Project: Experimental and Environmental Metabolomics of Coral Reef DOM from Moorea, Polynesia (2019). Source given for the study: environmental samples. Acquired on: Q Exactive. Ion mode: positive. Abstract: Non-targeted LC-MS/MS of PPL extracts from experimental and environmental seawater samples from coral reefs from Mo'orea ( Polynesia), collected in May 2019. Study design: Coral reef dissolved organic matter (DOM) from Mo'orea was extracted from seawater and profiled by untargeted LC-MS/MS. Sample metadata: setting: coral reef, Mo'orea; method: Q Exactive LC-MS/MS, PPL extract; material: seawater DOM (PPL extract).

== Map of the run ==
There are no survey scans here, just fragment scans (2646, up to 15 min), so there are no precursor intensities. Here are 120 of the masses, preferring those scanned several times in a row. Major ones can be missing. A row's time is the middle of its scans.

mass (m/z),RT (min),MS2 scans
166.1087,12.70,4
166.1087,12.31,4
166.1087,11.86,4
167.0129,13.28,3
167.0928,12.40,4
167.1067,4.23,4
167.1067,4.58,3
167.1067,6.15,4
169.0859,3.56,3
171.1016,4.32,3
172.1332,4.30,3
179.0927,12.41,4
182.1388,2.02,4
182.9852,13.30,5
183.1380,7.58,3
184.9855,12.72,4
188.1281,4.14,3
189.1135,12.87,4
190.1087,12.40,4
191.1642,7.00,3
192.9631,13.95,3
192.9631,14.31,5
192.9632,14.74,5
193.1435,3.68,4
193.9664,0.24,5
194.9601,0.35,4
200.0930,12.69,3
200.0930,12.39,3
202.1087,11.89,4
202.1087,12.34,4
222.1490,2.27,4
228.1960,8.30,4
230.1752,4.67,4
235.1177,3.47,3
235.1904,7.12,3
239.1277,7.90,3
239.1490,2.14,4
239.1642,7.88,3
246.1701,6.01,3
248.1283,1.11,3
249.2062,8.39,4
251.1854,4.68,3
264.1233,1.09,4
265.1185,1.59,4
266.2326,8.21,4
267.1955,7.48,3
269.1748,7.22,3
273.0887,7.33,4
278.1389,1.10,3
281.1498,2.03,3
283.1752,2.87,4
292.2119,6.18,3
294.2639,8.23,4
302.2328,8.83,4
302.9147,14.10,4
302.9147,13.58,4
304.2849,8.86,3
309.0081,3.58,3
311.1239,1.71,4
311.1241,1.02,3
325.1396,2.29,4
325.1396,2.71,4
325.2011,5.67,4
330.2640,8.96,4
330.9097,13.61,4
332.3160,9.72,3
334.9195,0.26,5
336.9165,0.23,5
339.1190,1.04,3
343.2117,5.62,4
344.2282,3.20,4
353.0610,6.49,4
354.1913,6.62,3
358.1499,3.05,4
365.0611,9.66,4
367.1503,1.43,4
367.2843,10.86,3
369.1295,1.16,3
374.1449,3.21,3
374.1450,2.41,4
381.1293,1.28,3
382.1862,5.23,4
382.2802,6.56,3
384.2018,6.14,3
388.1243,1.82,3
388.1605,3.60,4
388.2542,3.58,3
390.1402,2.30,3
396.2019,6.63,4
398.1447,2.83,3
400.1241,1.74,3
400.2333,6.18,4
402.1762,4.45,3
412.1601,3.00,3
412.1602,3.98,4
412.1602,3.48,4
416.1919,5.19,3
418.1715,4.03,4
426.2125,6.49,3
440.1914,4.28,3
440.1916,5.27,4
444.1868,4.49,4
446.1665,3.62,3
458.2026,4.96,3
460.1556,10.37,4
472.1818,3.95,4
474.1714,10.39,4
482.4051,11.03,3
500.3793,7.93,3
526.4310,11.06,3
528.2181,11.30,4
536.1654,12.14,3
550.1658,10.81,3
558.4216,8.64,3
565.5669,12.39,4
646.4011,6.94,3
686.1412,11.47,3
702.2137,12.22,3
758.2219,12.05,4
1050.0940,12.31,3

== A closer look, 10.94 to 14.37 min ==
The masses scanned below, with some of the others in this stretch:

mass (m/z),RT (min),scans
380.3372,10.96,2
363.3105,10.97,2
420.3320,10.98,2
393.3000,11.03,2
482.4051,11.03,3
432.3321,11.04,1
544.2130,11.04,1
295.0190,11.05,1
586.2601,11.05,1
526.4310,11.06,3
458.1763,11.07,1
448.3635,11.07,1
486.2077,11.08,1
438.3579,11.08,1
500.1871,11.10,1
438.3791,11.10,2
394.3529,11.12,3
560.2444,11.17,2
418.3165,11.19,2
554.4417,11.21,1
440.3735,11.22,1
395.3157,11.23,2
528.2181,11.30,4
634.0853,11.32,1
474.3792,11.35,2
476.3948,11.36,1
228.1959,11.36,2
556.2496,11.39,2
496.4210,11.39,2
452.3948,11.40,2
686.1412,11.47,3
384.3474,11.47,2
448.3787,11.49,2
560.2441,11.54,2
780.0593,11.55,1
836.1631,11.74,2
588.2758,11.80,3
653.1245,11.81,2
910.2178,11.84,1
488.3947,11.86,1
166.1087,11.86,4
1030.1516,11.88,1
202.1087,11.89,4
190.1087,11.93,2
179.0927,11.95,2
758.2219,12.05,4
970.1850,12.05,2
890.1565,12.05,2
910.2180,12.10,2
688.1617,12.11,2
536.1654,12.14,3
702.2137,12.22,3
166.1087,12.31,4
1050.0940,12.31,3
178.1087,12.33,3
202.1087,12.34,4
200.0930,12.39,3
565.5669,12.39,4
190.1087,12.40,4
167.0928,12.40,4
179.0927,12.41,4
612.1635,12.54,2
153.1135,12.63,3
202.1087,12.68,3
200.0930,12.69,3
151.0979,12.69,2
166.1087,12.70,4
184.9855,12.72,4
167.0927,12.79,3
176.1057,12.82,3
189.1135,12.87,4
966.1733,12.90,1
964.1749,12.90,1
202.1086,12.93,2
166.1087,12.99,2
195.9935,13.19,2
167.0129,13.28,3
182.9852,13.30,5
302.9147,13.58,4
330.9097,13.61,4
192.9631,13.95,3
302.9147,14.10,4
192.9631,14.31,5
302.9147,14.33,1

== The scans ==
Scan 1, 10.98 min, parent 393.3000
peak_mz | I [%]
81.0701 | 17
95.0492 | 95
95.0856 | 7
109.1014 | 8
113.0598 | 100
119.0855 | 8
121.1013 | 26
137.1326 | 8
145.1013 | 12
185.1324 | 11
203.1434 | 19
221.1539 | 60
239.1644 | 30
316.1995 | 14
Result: Composition C24H41O4+; not identified further.
Peak assignments: 239.1644 = C14H23O3+; 221.1539 = C14H21O2+; 203.1434 = C14H19O+; 185.1324 = C14H17+; 145.1013 = C11H13+; 137.1326 = C10H17+; 121.1013 = C9H13+; 119.0855 = C9H11+; 113.0598 = C6H9O2+; 109.1014 = C8H13+; 95.0856 = C7H11+; 95.0492 = C6H7O+; 81.0701 = C6H9+

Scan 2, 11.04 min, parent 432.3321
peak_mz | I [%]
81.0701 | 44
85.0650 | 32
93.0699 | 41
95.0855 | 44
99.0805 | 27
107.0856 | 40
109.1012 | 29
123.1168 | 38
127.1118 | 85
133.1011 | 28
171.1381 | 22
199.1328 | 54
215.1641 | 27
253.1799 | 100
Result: Best ion formula, uncertain: C23H46NO6+.
Peak assignments: 215.1641 = C12H23O3+; 199.1328 = C11H19O3+; 171.1381 = C10H19O2+; 133.1011 = C10H13+; 127.1118 = C8H15O+; 123.1168 = C9H15+; 109.1012 = C8H13+; 107.0856 = C8H11+; 99.0805 = C6H11O+; 95.0855 = C7H11+; 93.0699 = C7H9+; 85.0650 = C5H9O+; 81.0701 = C6H9+

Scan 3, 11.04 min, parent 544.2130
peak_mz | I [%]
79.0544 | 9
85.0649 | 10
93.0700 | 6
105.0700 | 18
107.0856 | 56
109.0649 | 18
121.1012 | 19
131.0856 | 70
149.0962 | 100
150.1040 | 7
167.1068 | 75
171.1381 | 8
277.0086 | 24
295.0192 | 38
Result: Fragments with one fitting formula: 171.1381 C10H19O2+, 167.1068 C10H15O2+, 149.0962 C10H13O+, 131.0856 C10H11+, 121.1012 C9H13+, 109.0649 C7H9O+, 107.0856 C8H11+, 105.0700 C8H9+, 93.0700 C7H9+, 85.0649 C5H9O+, 79.0544 C6H7+. Tentative formulas, best first: C25H39NO8PS+, score 0.09. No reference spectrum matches.

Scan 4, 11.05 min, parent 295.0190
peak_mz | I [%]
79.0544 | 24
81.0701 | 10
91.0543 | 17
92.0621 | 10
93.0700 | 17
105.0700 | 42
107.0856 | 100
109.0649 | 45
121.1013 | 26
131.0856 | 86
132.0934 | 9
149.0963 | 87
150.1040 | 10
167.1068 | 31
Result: Fragments with one fitting formula: 93.0700 C7H9+, 91.0543 C7H7+, 81.0701 C6H9+, 79.0544 C6H7+. Formula: undetermined. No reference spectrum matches.

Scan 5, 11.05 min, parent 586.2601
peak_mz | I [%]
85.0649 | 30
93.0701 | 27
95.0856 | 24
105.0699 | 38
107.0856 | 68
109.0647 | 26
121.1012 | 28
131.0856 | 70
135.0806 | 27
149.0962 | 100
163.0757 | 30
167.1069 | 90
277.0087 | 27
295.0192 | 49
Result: Fragments with one fitting formula: 167.1069 C10H15O2+, 149.0962 C10H13O+, 135.0806 C9H11O+, 131.0856 C10H11+, 121.1012 C9H13+, 109.0647 C7H9O+, 107.0856 C8H11+, 105.0699 C8H9+, 95.0856 C7H11+, 93.0701 C7H9+, 85.0649 C5H9O+. Formula: undetermined. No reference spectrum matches.

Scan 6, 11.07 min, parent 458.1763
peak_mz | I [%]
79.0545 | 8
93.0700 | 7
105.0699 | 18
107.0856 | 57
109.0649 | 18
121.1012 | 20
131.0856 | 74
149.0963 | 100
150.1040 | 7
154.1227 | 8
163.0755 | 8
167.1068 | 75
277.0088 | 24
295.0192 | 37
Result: Fragments with one fitting formula: 167.1068 C10H15O2+, 154.1227 C9H16NO+, 149.0963 C10H13O+, 131.0856 C10H11+, 121.1012 C9H13+, 109.0649 C7H9O+, 107.0856 C8H11+, 105.0699 C8H9+, 93.0700 C7H9+, 79.0545 C6H7+. Tentative formulas, best first: C28H25FNO4+, score 0.15; C31H24NO3+, score 0.10. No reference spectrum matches.

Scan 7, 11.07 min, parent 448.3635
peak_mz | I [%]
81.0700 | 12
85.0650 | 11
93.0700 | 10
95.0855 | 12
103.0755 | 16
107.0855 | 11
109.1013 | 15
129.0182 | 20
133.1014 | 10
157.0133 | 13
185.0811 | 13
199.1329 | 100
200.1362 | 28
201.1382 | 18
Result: Likely formula C24H46O6 ([M+NH4]+, ion C24H50NO6+). This scan alone may not settle the call.
Peak assignments: 199.1329 = C11H19O3+; 185.0811 = C9H13O4+; 133.1014 = C10H13+; 129.0182 = C5H5O4+; 109.1013 = C8H13+; 107.0855 = C8H11+; 103.0755 = C5H11O2+; 95.0855 = C7H11+; 93.0700 = C7H9+; 85.0650 = C5H9O+; 81.0700 = C6H9+

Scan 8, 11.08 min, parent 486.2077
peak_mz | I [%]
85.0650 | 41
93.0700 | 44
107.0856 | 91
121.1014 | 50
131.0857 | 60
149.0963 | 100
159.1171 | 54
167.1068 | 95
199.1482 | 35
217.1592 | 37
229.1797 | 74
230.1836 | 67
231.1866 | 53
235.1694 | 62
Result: Fragments with one fitting formula: 167.1068 C10H15O2+, 159.1171 C12H15+, 149.0963 C10H13O+, 131.0857 C10H11+, 121.1014 C9H13+, 107.0856 C8H11+, 93.0700 C7H9+, 85.0650 C5H9O+. Formula: undetermined. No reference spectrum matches.

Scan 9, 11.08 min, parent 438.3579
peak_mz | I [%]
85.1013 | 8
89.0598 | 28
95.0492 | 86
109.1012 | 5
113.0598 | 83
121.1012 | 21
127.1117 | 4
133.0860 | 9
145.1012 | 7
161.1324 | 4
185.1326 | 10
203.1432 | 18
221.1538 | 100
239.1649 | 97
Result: Best ion formula, uncertain: C26H48NO4+.
Peak assignments: 239.1649 = C14H23O3+; 221.1538 = C14H21O2+; 203.1432 = C14H19O+; 185.1326 = C14H17+; 161.1324 = C12H17+; 145.1012 = C11H13+; 127.1117 = C8H15O+; 121.1012 = C9H13+; 113.0598 = C6H9O2+; 109.1012 = C8H13+; 95.0492 = C6H7O+; 85.1013 = C6H13+

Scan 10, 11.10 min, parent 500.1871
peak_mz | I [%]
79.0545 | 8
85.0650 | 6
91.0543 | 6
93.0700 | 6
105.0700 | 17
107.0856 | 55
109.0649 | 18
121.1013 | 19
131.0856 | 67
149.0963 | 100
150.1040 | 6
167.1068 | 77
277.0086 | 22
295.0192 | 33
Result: Fragments with one fitting formula: 167.1068 C10H15O2+, 149.0963 C10H13O+, 131.0856 C10H11+, 121.1013 C9H13+, 109.0649 C7H9O+, 107.0856 C8H11+, 105.0700 C8H9+, 93.0700 C7H9+, 91.0543 C7H7+, 85.0650 C5H9O+, 79.0545 C6H7+. Tentative formulas, best first: C21H30N3O11+, score 0.24. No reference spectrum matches.

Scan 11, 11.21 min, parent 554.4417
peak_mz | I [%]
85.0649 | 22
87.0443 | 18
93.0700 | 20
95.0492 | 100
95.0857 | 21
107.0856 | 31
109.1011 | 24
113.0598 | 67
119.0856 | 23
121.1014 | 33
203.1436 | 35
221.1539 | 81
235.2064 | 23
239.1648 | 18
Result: Likely formula C32H56O6 ([M+NH4]+, ion C32H60NO6+).
Peak assignments: 239.1648 = C14H23O3+; 235.2064 = C16H27O+; 221.1539 = C14H21O2+; 203.1436 = C14H19O+; 121.1014 = C9H13+; 119.0856 = C9H11+; 113.0598 = C6H9O2+; 109.1011 = C8H13+; 107.0856 = C8H11+; 95.0857 = C7H11+; 95.0492 = C6H7O+; 93.0700 = C7H9+; 87.0443 = C4H7O2+; 85.0649 = C5H9O+

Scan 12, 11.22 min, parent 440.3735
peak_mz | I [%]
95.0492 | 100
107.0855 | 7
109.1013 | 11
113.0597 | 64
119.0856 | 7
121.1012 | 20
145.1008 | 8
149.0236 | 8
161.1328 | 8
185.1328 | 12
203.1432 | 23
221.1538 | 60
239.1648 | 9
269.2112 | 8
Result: Composition C26H50NO4+; not identified further.
Peak assignments: 269.2112 = C16H29O3+; 239.1648 = C14H23O3+; 221.1538 = C14H21O2+; 203.1432 = C14H19O+; 185.1328 = C14H17+; 161.1328 = C12H17+; 145.1008 = C11H13+; 121.1012 = C9H13+; 119.0856 = C9H11+; 113.0597 = C6H9O2+; 109.1013 = C8H13+; 107.0855 = C8H11+; 95.0492 = C6H7O+

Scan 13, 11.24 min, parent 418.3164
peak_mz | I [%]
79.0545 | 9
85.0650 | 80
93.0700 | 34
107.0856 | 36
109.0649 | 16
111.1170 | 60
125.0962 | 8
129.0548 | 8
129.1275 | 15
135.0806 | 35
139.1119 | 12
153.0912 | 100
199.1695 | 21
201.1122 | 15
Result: Likely formula C22H40O6 ([M+NH4]+, ion C22H44NO6+).
Peak assignments: 201.1122 = C10H17O4+; 199.1695 = C12H23O2+; 153.0912 = C9H13O2+; 139.1119 = C9H15O+; 135.0806 = C9H11O+; 129.1275 = C8H17O+; 129.0548 = C6H9O3+; 125.0962 = C8H13O+; 111.1170 = C8H15+; 109.0649 = C7H9O+; 107.0856 = C8H11+; 93.0700 = C7H9+; 85.0650 = C5H9O+; 79.0545 = C6H7+

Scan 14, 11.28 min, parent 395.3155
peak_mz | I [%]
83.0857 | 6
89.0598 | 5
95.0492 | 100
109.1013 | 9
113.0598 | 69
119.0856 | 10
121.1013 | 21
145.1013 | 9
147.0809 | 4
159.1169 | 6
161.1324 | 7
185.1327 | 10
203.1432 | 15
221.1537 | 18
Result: Composition C24H43O4+; not identified further.
Peak assignments: 221.1537 = C14H21O2+; 203.1432 = C14H19O+; 185.1327 = C14H17+; 161.1324 = C12H17+; 159.1169 = C12H15+; 147.0809 = C10H11O+; 145.1013 = C11H13+; 121.1013 = C9H13+; 119.0856 = C9H11+; 113.0598 = C6H9O2+; 109.1013 = C8H13+; 95.0492 = C6H7O+; 83.0857 = C6H11+

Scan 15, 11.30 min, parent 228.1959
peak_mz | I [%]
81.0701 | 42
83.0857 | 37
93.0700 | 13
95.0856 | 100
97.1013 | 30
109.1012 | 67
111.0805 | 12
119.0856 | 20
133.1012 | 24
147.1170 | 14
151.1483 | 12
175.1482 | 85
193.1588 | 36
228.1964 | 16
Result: Composition C13H26NO2+; not identified further. Class: Fatty Acyls.
Peak assignments: 228.1964 = C13H26NO2+ precursor; 193.1588 = C13H21O+ loss of H2O + NH3; 175.1482 = C13H19+ loss of 2 H2O + NH3; 151.1483 = C11H19+ loss of C2H7NO2; 147.1170 = C11H15+; 133.1012 = C10H13+; 119.0856 = C9H11+; 111.0805 = C7H11O+; 109.1012 = C8H13+; 97.1013 = C7H13+; 95.0856 = C7H11+; 93.0700 = C7H9+; 83.0857 = C6H11+; 81.0701 = C6H9+

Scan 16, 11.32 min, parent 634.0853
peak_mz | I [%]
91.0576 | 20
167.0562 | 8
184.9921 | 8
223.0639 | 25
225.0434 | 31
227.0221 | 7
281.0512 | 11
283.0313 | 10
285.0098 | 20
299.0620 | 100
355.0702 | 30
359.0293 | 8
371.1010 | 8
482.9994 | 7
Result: Fragments with one fitting formula: 167.0562 C6H7N4O2+. Formula: undetermined. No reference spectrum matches.

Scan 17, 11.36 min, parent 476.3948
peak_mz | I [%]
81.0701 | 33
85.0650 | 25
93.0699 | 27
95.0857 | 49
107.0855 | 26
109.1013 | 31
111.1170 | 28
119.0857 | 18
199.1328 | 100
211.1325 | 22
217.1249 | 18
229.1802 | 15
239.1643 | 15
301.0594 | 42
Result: Composition C26H54NO6+; not identified further. This ion alone may not settle the call.
Peak assignments: 239.1643 = C14H23O3+; 229.1802 = C13H25O3+; 211.1325 = C12H19O3+; 199.1328 = C11H19O3+; 119.0857 = C9H11+; 111.1170 = C8H15+; 109.1013 = C8H13+; 107.0855 = C8H11+; 95.0857 = C7H11+; 93.0699 = C7H9+; 85.0650 = C5H9O+; 81.0701 = C6H9+

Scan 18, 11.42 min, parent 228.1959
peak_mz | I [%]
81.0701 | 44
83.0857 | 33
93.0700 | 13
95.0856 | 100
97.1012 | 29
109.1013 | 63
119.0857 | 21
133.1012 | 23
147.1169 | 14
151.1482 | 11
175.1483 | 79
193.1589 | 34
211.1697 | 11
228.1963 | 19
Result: Composition C13H26NO2+; not identified further. Class: Fatty Acyls.
Peak assignments: 228.1963 = C13H26NO2+ precursor; 211.1697 = C13H23O2+ loss of NH3; 193.1589 = C13H21O+ loss of H2O + NH3; 175.1483 = C13H19+ loss of 2 H2O + NH3; 151.1482 = C11H19+ loss of C2H7NO2; 147.1169 = C11H15+; 133.1012 = C10H13+; 119.0857 = C9H11+; 109.1013 = C8H13+; 97.1012 = C7H13+; 95.0856 = C7H11+; 93.0700 = C7H9+; 83.0857 = C6H11+; 81.0701 = C6H9+

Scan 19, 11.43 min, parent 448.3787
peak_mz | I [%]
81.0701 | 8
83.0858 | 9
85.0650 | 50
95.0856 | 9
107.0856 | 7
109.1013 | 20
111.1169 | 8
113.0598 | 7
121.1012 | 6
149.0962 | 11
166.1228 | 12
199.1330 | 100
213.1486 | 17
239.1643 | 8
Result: Best ion formula, uncertain: C28H50NO3+.
Peak assignments: 239.1643 = C14H23O3+; 213.1486 = C12H21O3+; 199.1330 = C11H19O3+; 166.1228 = C10H16NO+; 149.0962 = C10H13O+; 121.1012 = C9H13+; 113.0598 = C6H9O2+; 111.1169 = C8H15+; 109.1013 = C8H13+; 107.0856 = C8H11+; 95.0856 = C7H11+; 85.0650 = C5H9O+; 83.0858 = C6H11+; 81.0701 = C6H9+

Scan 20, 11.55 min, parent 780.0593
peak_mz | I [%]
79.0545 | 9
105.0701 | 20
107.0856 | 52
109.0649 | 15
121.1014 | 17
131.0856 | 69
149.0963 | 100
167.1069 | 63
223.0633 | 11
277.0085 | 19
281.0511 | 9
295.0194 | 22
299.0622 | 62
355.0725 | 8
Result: Fragments with one fitting formula: 167.1069 C10H15O2+, 149.0963 C10H13O+, 131.0856 C10H11+, 121.1014 C9H13+, 109.0649 C7H9O+, 107.0856 C8H11+, 105.0701 C8H9+, 79.0545 C6H7+. Formula: undetermined. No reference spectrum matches.

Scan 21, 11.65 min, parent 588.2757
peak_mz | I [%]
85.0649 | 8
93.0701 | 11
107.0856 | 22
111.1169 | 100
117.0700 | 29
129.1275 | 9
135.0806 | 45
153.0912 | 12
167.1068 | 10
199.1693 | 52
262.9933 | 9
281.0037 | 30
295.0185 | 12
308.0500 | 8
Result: Fragments with one fitting formula: 167.1068 C10H15O2+, 153.0912 C9H13O2+, 135.0806 C9H11O+, 129.1275 C8H17O+, 117.0700 C9H9+, 111.1169 C8H15+, 107.0856 C8H11+, 93.0701 C7H9+, 85.0649 C5H9O+. Formula: undetermined. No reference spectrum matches.

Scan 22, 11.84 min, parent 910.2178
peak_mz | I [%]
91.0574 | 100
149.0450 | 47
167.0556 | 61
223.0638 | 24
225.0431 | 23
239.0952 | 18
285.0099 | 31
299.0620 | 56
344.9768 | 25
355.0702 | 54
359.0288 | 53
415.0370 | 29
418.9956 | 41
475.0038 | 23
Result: Reads as siloxane background ion.

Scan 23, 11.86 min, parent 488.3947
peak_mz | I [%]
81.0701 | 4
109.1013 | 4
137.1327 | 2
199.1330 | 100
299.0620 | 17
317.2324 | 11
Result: Likely formula C27H50O6 ([M+NH4]+, ion C27H54NO6+). Class: Fatty Acyls.
Peak assignments: 317.2324 = C17H33O5+; 199.1330 = C11H19O3+; 109.1013 = C8H13+; 81.0701 = C6H9+

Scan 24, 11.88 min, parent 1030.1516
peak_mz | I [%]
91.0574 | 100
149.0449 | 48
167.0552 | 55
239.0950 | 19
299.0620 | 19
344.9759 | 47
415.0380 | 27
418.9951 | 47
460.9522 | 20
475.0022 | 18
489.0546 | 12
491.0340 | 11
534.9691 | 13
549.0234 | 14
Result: Reads as siloxane background ion.

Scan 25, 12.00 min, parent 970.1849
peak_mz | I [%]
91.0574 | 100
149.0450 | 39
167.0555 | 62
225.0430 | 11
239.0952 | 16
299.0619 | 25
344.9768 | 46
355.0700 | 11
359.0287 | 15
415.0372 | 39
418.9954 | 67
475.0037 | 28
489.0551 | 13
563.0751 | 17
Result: Reads as siloxane background ion.

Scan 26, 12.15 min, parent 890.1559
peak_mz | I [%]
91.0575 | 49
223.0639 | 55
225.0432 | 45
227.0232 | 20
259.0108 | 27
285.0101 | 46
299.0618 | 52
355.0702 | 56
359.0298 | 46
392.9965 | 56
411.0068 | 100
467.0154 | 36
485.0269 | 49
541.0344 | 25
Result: Reads as siloxane background ion.

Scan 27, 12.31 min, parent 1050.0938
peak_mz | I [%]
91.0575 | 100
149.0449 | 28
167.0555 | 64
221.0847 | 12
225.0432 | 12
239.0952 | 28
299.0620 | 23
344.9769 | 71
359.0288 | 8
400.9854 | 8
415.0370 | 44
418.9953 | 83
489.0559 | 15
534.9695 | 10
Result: Reads as siloxane background ion.

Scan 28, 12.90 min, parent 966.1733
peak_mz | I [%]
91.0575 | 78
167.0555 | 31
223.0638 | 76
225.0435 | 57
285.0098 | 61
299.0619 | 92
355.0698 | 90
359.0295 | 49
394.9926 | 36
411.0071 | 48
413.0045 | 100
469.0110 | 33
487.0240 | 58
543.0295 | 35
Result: Reads as siloxane background ion.

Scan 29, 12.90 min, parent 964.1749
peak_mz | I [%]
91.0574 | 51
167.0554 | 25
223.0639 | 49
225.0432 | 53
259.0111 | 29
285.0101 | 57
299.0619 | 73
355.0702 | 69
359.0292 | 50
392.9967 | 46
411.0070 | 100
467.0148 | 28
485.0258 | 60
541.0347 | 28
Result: Reads as siloxane background ion.

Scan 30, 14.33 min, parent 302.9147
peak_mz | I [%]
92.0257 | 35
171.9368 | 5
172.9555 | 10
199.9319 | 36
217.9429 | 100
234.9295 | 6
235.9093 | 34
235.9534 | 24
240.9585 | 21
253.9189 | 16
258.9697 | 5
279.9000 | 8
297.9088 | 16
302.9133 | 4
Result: Reads as inorganic or metal-containing ion.

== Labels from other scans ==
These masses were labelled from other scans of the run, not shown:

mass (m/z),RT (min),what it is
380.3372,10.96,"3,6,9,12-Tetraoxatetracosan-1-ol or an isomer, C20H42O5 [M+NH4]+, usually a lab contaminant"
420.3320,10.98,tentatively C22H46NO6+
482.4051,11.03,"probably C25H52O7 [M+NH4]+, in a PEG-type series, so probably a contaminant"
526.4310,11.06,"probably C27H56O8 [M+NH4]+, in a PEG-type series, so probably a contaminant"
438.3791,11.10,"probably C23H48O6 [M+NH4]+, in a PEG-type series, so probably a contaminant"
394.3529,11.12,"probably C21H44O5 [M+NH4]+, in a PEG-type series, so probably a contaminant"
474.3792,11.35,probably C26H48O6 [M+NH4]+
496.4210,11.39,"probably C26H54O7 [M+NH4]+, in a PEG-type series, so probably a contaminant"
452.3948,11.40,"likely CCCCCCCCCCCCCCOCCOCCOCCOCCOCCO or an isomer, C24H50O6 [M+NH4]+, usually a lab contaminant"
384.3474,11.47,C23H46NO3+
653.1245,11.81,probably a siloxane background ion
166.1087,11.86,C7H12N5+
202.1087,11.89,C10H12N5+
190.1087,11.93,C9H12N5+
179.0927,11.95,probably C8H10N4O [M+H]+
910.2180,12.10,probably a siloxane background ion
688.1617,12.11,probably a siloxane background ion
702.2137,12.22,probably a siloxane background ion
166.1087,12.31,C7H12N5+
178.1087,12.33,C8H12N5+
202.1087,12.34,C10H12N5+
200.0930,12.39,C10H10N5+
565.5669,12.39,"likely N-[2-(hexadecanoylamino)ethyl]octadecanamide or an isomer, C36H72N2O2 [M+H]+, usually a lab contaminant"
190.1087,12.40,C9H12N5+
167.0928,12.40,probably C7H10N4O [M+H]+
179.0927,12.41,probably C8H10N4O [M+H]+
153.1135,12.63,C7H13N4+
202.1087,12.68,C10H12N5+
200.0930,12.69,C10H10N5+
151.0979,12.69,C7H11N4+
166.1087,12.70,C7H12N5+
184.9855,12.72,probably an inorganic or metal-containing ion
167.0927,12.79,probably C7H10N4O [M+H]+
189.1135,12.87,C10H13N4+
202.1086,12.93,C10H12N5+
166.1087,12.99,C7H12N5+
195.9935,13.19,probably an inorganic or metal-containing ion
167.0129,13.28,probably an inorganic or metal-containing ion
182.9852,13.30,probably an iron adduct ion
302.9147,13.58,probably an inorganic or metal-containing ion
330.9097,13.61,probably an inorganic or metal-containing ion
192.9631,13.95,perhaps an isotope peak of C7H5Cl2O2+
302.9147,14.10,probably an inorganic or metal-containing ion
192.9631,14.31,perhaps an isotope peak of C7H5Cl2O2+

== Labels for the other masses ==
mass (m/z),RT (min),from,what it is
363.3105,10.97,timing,"probably [M+H]+ of the molecule that gives 380.3372 (3,6,9,12-Tetraoxatetracosan-1-ol or an isomer), usually a lab contaminant"
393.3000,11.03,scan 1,C24H41O4+
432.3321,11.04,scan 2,tentatively C23H46NO6+
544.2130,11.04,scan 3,unknown
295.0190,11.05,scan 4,unknown
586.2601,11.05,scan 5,unknown
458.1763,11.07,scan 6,unknown
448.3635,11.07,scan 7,probably C24H46O6 [M+NH4]+
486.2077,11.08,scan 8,unknown
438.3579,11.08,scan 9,tentatively C26H48NO4+
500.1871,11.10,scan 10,unknown
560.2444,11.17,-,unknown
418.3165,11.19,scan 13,probably C22H40O6 [M+NH4]+
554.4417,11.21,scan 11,probably C32H56O6 [M+NH4]+
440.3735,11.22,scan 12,C26H50NO4+
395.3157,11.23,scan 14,C24H43O4+
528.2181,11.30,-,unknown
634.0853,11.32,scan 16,unknown
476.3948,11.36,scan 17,probably C26H54NO6+
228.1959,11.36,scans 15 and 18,C13H26NO2+
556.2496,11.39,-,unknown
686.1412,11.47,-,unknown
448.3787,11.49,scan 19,tentatively C28H50NO3+
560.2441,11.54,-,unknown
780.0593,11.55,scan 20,unknown
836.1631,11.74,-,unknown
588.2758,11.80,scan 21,unknown
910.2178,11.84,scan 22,probably a siloxane background ion
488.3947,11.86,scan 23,probably C27H50O6 [M+NH4]+
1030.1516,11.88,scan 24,probably a siloxane background ion
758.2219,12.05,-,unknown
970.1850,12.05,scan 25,probably a siloxane background ion
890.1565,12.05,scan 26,probably a siloxane background ion
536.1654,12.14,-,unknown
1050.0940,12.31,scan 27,probably a siloxane background ion
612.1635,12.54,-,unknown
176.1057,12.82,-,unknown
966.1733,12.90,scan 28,probably a siloxane background ion
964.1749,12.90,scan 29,probably a siloxane background ion
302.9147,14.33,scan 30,probably an inorganic or metal-containing ion

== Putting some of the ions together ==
- At 10.96 min, 2 masses probably come from one molecule, 3,6,9,12-Tetraoxatetracosan-1-ol or an isomer (C20H42O5), usually a lab contaminant: 380.3372 [M+NH4]+ and 363.3105 [M+H]+.